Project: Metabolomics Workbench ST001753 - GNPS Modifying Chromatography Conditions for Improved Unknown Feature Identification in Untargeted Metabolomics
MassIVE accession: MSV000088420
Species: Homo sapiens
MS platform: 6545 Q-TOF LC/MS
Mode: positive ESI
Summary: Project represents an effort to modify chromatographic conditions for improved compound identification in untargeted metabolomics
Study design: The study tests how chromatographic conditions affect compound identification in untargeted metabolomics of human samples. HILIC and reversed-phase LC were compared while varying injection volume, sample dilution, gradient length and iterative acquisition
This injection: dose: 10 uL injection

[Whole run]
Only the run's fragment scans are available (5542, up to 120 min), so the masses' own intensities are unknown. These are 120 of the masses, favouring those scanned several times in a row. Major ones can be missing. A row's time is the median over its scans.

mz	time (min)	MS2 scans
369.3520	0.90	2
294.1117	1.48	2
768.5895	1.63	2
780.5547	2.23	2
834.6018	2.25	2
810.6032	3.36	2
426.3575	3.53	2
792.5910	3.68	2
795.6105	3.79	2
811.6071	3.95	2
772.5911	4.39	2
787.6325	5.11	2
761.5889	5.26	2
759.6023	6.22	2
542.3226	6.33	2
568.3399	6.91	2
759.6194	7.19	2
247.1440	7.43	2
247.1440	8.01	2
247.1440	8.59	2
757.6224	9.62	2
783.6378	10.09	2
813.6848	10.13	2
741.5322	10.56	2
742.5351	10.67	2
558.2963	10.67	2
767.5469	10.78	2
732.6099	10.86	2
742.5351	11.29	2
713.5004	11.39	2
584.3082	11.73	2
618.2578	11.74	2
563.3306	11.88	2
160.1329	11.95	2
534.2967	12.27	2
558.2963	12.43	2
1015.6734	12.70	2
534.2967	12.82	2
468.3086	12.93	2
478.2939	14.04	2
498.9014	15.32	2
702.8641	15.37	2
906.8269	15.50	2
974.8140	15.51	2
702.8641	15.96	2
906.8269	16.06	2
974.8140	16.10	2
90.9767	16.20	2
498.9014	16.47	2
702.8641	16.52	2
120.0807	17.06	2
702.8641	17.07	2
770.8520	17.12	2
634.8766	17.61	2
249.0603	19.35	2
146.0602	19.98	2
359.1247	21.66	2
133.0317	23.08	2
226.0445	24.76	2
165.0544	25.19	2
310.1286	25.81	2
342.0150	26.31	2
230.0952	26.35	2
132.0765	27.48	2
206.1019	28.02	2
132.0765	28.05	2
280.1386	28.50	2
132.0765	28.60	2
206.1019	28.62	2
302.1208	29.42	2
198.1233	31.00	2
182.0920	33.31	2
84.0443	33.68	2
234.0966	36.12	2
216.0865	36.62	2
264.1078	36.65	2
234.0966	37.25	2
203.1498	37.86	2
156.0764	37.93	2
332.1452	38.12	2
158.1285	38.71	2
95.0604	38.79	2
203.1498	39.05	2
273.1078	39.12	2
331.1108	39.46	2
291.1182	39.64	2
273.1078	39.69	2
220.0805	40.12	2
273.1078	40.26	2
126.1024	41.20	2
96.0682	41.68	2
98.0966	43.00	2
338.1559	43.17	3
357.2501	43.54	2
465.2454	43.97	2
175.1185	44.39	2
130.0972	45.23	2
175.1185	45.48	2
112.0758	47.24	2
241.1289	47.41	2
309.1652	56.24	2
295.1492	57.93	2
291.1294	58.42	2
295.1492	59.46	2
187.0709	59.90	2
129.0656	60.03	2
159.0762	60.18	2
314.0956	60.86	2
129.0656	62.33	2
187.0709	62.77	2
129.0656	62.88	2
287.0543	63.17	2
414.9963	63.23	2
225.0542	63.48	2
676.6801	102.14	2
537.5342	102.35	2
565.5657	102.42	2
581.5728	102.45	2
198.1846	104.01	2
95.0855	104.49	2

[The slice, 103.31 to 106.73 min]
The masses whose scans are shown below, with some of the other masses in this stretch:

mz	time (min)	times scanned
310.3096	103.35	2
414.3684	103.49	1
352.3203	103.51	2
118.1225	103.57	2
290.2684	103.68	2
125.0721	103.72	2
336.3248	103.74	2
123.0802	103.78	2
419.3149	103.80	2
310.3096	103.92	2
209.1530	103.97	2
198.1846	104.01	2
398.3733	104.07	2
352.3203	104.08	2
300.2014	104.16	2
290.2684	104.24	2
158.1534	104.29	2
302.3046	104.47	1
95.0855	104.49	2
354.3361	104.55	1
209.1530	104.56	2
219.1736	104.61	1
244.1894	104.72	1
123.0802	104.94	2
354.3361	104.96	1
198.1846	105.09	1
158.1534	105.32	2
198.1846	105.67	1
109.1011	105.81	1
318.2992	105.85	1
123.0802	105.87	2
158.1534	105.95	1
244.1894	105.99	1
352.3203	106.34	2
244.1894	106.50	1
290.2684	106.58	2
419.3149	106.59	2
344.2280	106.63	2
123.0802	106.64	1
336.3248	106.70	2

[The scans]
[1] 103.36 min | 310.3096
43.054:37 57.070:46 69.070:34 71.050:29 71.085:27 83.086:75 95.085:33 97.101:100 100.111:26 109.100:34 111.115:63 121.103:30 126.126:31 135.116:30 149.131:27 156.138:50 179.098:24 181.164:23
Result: Probably FA 20:1 amide, C20H39NO, as [M+H]+. Estimated probability 0.82.
Peak assignments: 156.138 C9H18NO+; 135.116 C10H15+; 109.100 C8H13+; 100.111 C6H14N+; 97.101 C7H13+; 95.085 C7H11+; 83.086 C6H11+; 71.085 C5H11+; 71.050 C4H7O+; 69.070 C5H9+; 57.070 C4H9+; 43.054 C3H7+

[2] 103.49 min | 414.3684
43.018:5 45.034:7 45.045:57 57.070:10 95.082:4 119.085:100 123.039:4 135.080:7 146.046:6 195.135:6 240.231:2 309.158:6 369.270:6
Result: Candidate ion formulas, none certain: C23H48N3O3+, score 0.69. Top candidate: [M+H]+ of C23H47N3O3. Assuming C23H48N3O3+: fragments: 135.080 C9H11O+, 119.085 C9H11+, 57.070 C4H9+, 45.034 C2H5O+, 43.018 C2H3O+.

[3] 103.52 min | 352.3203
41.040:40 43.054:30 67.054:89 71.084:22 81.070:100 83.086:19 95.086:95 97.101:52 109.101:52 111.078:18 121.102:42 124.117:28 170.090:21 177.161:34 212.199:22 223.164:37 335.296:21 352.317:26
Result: Tentative composition C22H42NO2+. Estimated probability 0.86.
Peak assignments: 352.317 precursor; 335.296 C22H39O2+; 212.199 C13H26NO+; 109.101 C8H13+; 97.101 C7H13+; 95.086 C7H11+; 83.086 C6H11+; 81.070 C6H9+; 67.054 C5H7+; 43.054 C3H7+

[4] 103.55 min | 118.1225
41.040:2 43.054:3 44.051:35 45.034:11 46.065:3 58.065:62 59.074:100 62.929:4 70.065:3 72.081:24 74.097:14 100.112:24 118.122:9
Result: Likely N,N-Diethylethanolamine, CCN(CC)CCO (C6H15NO, [M+H]+). Estimated probability 0.80.
Peak assignments: 118.122 precursor; 100.112 C6H14N+; 74.097 C4H12N+; 72.081 C4H10N+; 58.065 C3H8N+; 45.034 C2H5O+; 44.051 C2H6N+
Candidates for C6H15NO [M+H]+, with the chance of each: N,N-Diethylethanolamine, CCN(CC)CCO 80%; not listed 20%

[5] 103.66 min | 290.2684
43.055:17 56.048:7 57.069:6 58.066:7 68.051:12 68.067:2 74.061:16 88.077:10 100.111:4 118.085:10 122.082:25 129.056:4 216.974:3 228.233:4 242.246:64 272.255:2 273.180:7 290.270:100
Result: Composition C16H36NO3+; not identified further. A better scan would help confirm this.

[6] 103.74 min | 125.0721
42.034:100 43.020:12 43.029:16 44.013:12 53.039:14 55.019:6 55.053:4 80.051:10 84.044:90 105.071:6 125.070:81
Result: Low-mass fragments fit 84.044 C4H6NO+, 80.051 C5H6N+, 55.019 C3H3O+, 53.039 C4H5+, 42.034 C2H4N+. Commonly read as 84.044 (glutamate or glutamine fragment), though other structures fit.

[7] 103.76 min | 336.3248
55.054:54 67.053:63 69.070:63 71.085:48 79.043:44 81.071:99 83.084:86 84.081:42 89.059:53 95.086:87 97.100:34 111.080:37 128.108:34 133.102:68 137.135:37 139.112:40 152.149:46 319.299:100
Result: Tentatively the lipid FA 22:2 amide (C22H41NO, [M+H]+). Estimated probability 0.58.
Peak assignments: 319.299 C22H39O+; 139.112 C9H15O+; 133.102 C10H13+; 128.108 C7H14NO+; 111.080 C7H11O+; 97.100 C7H13+; 95.086 C7H11+; 84.081 C5H10N+; 81.071 C6H9+; 71.085 C5H11+; 69.070 C5H9+; 67.053 C5H7+; 55.054 C4H7+

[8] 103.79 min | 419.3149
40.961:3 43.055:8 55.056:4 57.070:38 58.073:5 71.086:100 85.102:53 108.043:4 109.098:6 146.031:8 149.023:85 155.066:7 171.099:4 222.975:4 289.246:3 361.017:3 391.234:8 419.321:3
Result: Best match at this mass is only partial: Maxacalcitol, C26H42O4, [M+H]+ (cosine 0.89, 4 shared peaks). Candidate ion formulas, none certain: C26H43O4+, score 0.77. Top candidate: [M+H]+ of C26H42O4. Assuming C26H43O4+: assigned product ions: 149.023 C8H5O3+, 85.102 C6H13+, 71.086 C5H11+, 57.070 C4H9+, 43.055 C3H7+.

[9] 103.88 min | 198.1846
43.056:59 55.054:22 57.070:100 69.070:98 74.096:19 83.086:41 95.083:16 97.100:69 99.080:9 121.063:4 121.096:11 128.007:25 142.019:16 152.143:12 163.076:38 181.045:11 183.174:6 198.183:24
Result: Ion C12H24NO+, likely [M+H]+ of C12H23NO; structure open. Estimated probability 0.78.
Peak assignments: 198.183 precursor; 152.143 C10H18N+; 99.080 C6H11O+; 97.100 C7H13+; 83.086 C6H11+; 74.096 C4H12N+; 69.070 C5H9+; 57.070 C4H9+; 55.054 C4H7+

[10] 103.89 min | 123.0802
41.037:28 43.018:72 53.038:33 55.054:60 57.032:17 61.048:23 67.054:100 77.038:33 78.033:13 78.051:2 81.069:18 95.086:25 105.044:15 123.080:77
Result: Ion C8H11O+, likely [M+H]+ of C8H10O; structure open. Estimated probability 0.79.
Peak assignments: 123.080 precursor; 95.086 C7H11+; 81.069 C6H9+; 77.038 C6H5+; 67.054 C5H7+; 57.032 C3H5O+; 55.054 C4H7+; 53.038 C4H5+; 43.018 C2H3O+; 41.037 C3H5+
Candidates for C8H10O [M+H]+, with the chance of each: 7-methylbicyclo[3.2.0]hept-3-en-6-one, CC1C(=O)C2C=CCC12 8%; CC=CC#CC(=O)CC (in silico) 4%; cyclooct-3-yn-1-one, O=C1CC#CCCCC1 3%; octa-3,5,7-trien-2-one, C=CC=CC=CC(C)=O 3%; not listed 82%

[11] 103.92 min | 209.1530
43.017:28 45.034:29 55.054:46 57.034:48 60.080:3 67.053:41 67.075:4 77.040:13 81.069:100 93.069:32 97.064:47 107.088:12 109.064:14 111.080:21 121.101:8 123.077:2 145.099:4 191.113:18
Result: Ion C13H21O2+, likely [M+H]+ of C13H20O2; structure open. Estimated probability 0.79.
Peak assignments: 121.101 C9H13+; 111.080 C7H11O+; 109.064 C7H9O+; 97.064 C6H9O+; 93.069 C7H9+; 81.069 C6H9+; 67.053 C5H7+; 57.034 C3H5O+; 55.054 C4H7+; 45.034 C2H5O+; 43.017 C2H3O+

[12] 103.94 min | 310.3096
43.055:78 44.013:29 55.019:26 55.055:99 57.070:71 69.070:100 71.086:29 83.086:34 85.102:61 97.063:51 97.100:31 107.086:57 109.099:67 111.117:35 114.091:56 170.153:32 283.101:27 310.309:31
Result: Probably FA 20:1 amide, C20H39NO, as [M+H]+. Estimated probability 0.82.
Peak assignments: 310.309 precursor; 170.153 C10H20NO+; 114.091 C6H12NO+; 111.117 C8H15+; 107.086 C8H11+; 97.100 C7H13+; 97.063 C6H9O+; 83.086 C6H11+; 71.086 C5H11+; 69.070 C5H9+; 57.070 C4H9+; 55.055 C4H7+; 55.019 C3H3O+; 44.013 CH2NO+; 43.055 C3H7+

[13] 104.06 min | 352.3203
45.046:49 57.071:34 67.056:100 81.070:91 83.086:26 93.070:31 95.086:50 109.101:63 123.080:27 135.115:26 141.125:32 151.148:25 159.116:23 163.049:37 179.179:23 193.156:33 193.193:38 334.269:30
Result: Tentative composition C22H42NO2+.

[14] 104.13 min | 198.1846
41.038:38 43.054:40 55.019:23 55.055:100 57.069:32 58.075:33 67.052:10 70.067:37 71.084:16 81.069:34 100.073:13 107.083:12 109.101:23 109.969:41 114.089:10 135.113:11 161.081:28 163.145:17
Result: Composition C12H24NO+; not identified further. Estimated probability 1.00.
Peak assignments: 109.101 C8H13+; 81.069 C6H9+; 57.069 C4H9+; 55.055 C4H7+; 55.019 C3H3O+; 43.054 C3H7+; 41.038 C3H5+

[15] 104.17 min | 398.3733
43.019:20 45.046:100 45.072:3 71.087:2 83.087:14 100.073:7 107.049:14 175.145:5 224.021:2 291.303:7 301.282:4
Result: Candidate ion formulas, none certain: C23H48N3O2+, score 0.53. Top candidate: [M+H]+ of C23H47N3O2. Assuming C23H48N3O2+: fragments: 291.303 C21H39+, 175.145 C8H19N2O2+, 107.049 C7H7O+, 43.019 C2H3O+.

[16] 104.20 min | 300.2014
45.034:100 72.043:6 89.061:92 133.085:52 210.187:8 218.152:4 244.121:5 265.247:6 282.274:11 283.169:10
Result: Likely Hexaethylene glycol, OCCOCCOCCOCCOCCOCCO (C12H26O7, [M+NH4]+). Estimated probability 0.90.
Peak assignments: 133.085 C6H13O3+; 89.061 C4H9O2+; 45.034 C2H5O+
Candidates for C12H26O7 [M+NH4]+, with the chance of each: Hexaethylene glycol, OCCOCCOCCOCCOCCOCCO 90%; not listed 10%

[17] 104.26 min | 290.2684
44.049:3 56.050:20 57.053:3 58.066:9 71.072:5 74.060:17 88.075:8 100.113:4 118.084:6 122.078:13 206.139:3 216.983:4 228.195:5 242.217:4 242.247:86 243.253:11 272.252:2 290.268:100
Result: [M+H]+ of C16H35NO3; a weak lead is N,N-bis(2-hydroxyethyl)dodecan-1-amine oxide, CCCCCCCCCCCC[N+]([O-])(CCO)CCO or something close to it. Estimated probability 0.51. Class: Organonitrogen compounds.
Peak assignments: 290.268 precursor; 242.247 C15H32NO+; 228.195 C13H26NO2+; 100.113 C6H14N+; 88.075 C4H10NO+; 74.060 C3H8NO+; 58.066 C3H8N+; 56.050 C3H6N+
Candidates for C16H35NO3 [M+H]+, with the chance of each: N,N-bis(2-hydroxyethyl)dodecan-1-amine oxide, CCCCCCCCCCCC[N+]([O-])(CCO)CCO 30%; not listed 70%

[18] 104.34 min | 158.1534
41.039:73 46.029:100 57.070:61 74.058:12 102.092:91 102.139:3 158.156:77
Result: Candidate ion formulas, none certain: C9H20NO+, score 0.76. Top candidate: [M+H]+ of C9H19NO. Assuming C9H20NO+: peaks explained: 102.092 C5H12NO+, 57.070 C4H9+, 46.029 CH4NO+, 41.039 C3H5+. Neutral losses: C4H8 to 102.092.

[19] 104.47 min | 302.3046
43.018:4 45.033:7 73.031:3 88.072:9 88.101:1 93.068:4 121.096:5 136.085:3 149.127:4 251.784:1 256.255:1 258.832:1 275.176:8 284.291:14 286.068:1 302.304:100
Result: Tentative composition C18H40NO2+.

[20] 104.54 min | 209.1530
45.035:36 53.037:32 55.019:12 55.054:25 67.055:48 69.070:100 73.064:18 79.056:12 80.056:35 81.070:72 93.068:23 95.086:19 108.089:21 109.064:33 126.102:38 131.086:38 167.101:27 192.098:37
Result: Composition C13H21O2+; not identified further. Estimated probability 0.97.
Peak assignments: 131.086 C10H11+; 109.064 C7H9O+; 95.086 C7H11+; 81.070 C6H9+; 73.064 C4H9O+; 69.070 C5H9+; 67.055 C5H7+; 55.054 C4H7+; 53.037 C4H5+; 45.035 C2H5O+

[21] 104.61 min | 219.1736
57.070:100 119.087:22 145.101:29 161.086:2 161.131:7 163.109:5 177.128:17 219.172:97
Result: Ion C15H23O+, likely [M+H]+ of C15H22O; structure open. Estimated probability 0.94.
Peak assignments: 219.172 precursor; 177.128 C12H17O+; 145.101 C11H13+; 119.087 C9H11+; 57.070 C4H9+
Candidates for C15H22O [M+H]+, with the chance of each: 3,5-Di-tert-butylbenzaldehyde, CC(C)(C)c1cc(C=O)cc(C(C)(C)C)c1 24%; not listed 76%

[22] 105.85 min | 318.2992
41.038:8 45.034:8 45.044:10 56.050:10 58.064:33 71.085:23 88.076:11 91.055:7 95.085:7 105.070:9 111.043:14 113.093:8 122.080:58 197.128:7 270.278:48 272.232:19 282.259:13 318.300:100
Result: Tentative composition C18H40NO3+. Estimated probability 0.86.
Peak assignments: 318.300 precursor; 270.278 C17H36NO+; 122.080 C4H12NO3+; 105.070 C8H9+; 95.085 C7H11+; 91.055 C7H7+; 88.076 C4H10NO+; 71.085 C5H11+; 58.064 C3H8N+; 56.050 C3H6N+; 45.034 C2H5O+; 41.038 C3H5+
Candidates for C18H36O3 [M+NH4]+, with the chance of each: 2-hydroxyoctadecanoate, CCCCCCCCCCCCCCCCC(O)C(=O)O 23%; 10(S)-Hydroxyoctadecanoic acid, CCCCCCCCC(O)CCCCCCCCC(=O)O 4%; not listed 73%

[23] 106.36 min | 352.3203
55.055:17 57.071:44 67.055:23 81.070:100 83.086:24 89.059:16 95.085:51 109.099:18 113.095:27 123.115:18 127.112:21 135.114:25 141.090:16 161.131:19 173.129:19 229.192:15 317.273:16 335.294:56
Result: Tentative composition C22H42NO2+. Estimated probability 0.83.
Peak assignments: 335.294 C22H39O2+; 161.131 C12H17+; 141.090 C8H13O2+; 127.112 C8H15O+; 113.095 C7H13O+; 95.085 C7H11+; 83.086 C6H11+; 81.070 C6H9+; 67.055 C5H7+; 57.071 C4H9+; 55.055 C4H7+

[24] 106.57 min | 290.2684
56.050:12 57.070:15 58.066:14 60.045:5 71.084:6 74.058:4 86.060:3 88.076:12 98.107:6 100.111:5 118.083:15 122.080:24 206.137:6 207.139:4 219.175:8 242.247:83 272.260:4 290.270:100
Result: [M+H]+ of C16H35NO3; a weak lead is N,N-bis(2-hydroxyethyl)dodecan-1-amine oxide, CCCCCCCCCCCC[N+]([O-])(CCO)CCO or something close to it. Estimated probability 0.51.
Peak assignments: 290.270 precursor; 272.260 C16H34NO2+; 242.247 C15H32NO+; 122.080 C4H12NO3+; 100.111 C6H14N+; 88.076 C4H10NO+; 60.045 C2H6NO+; 58.066 C3H8N+; 57.070 C4H9+; 56.050 C3H6N+
Candidates for C16H35NO3 [M+H]+, with the chance of each: N,N-bis(2-hydroxyethyl)dodecan-1-amine oxide, CCCCCCCCCCCC[N+]([O-])(CCO)CCO 30%; not listed 70%

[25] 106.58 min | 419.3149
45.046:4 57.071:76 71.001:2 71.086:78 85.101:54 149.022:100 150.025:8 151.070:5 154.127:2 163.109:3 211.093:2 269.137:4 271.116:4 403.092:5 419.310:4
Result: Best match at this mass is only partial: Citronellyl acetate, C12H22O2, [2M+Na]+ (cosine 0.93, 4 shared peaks). Candidate ion formulas, none certain: C26H43O4+, score 0.80. Top candidate: [M+H]+ of C26H42O4. Assuming C26H43O4+: assigned ions: 149.022 C8H5O3+, 85.101 C6H13+, 71.086 C5H11+, 57.071 C4H9+.

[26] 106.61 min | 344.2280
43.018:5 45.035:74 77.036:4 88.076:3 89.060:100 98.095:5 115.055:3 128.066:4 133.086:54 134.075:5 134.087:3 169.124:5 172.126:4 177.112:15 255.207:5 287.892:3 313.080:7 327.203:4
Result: [M+NH4]+ of C14H30O8; best candidate, uncertain: heptaethylene glycol, OCCOCCOCCOCCOCCOCCOCCO. Estimated probability 0.51.
Peak assignments: 327.203 C14H31O8+; 177.112 C8H17O4+; 133.086 C6H13O3+; 89.060 C4H9O2+; 45.035 C2H5O+; 43.018 C2H3O+
Candidates for C14H30O8 [M+NH4]+, with the chance of each: heptaethylene glycol, OCCOCCOCCOCCOCCOCCOCCO 51%; not listed 49%

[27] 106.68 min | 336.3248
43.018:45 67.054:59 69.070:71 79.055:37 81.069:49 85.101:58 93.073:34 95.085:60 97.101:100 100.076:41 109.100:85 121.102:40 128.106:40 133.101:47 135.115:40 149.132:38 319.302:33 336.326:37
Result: Tentative composition C22H42NO+. Estimated probability 0.51.
Peak assignments: 336.326 precursor; 319.302 C22H39O+; 149.132 C11H17+; 133.101 C10H13+; 128.106 C7H14NO+; 121.102 C9H13+; 109.100 C8H13+; 100.076 C5H10NO+; 97.101 C7H13+; 95.085 C7H11+; 85.101 C6H13+; 81.069 C6H9+; 79.055 C6H7+; 69.070 C5H9+; 67.054 C5H7+; 43.018 C2H3O+

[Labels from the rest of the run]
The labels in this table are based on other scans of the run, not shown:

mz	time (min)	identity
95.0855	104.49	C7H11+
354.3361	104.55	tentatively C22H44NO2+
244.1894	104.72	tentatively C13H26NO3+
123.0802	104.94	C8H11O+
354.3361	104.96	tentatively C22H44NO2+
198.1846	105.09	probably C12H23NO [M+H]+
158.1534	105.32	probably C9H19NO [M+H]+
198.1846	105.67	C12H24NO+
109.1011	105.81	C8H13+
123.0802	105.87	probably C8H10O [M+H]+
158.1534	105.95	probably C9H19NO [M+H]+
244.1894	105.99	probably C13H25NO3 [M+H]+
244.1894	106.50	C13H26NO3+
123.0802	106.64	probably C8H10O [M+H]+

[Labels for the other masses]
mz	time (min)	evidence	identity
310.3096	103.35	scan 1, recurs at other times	likely FA 20:1 amide, C20H39NO [M+H]+ (perhaps background, or a peak's tail)
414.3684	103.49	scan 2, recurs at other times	unassigned (perhaps background, or a peak's tail)
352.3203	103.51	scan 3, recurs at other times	tentatively C22H42NO2+ (perhaps background, or a peak's tail)
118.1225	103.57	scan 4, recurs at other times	likely N,N-Diethylethanolamine, C6H15NO [M+H]+, usually a lab contaminant (perhaps background, or a peak's tail)
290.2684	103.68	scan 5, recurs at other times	probably C16H36NO3+ (perhaps background, or a peak's tail)
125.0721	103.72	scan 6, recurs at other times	unassigned (perhaps background, or a peak's tail)
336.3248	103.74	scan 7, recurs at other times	tentatively FA 22:2 amide, C22H41NO [M+H]+, usually a lab contaminant (perhaps background, or a peak's tail)
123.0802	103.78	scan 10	probably C8H10O [M+H]+
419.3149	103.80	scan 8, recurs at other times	unassigned (perhaps background, or a peak's tail)
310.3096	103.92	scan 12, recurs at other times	likely FA 20:1 amide, C20H39NO [M+H]+ (perhaps background, or a peak's tail)
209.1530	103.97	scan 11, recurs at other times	probably C13H20O2 [M+H]+ (perhaps background, or a peak's tail)
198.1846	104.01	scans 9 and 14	probably C12H23NO [M+H]+
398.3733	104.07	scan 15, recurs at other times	unassigned (perhaps background, or a peak's tail)
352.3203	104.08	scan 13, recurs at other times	tentatively C22H42NO2+ (perhaps background, or a peak's tail)
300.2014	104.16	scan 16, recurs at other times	likely Hexaethylene glycol, C12H26O7 [M+NH4]+, usually a lab contaminant (perhaps background, or a peak's tail)
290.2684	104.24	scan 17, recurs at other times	tentatively N,N-bis(2-hydroxyethyl)dodecan-1-amine oxide or an isomer, C16H35NO3 [M+H]+, usually a lab contaminant (perhaps background, or a peak's tail)
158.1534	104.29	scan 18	unassigned
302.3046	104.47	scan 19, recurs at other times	tentatively C18H40NO2+ (perhaps background, or a peak's tail)
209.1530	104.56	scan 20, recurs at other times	C13H21O2+ (perhaps background, or a peak's tail)
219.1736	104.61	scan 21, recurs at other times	probably C15H22O [M+H]+ (perhaps background, or a peak's tail)
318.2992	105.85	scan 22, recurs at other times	tentatively C18H40NO3+ (perhaps background, or a peak's tail)
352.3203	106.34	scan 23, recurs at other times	tentatively C22H42NO2+ (perhaps background, or a peak's tail)
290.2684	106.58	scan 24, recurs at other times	tentatively N,N-bis(2-hydroxyethyl)dodecan-1-amine oxide or an isomer, C16H35NO3 [M+H]+, usually a lab contaminant (perhaps background, or a peak's tail)
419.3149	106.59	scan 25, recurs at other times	unassigned (perhaps background, or a peak's tail)
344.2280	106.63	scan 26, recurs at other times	tentatively heptaethylene glycol, C14H30O8 [M+NH4]+, usually a lab contaminant (perhaps background, or a peak's tail)
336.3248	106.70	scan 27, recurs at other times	tentatively C22H42NO+ (perhaps background, or a peak's tail)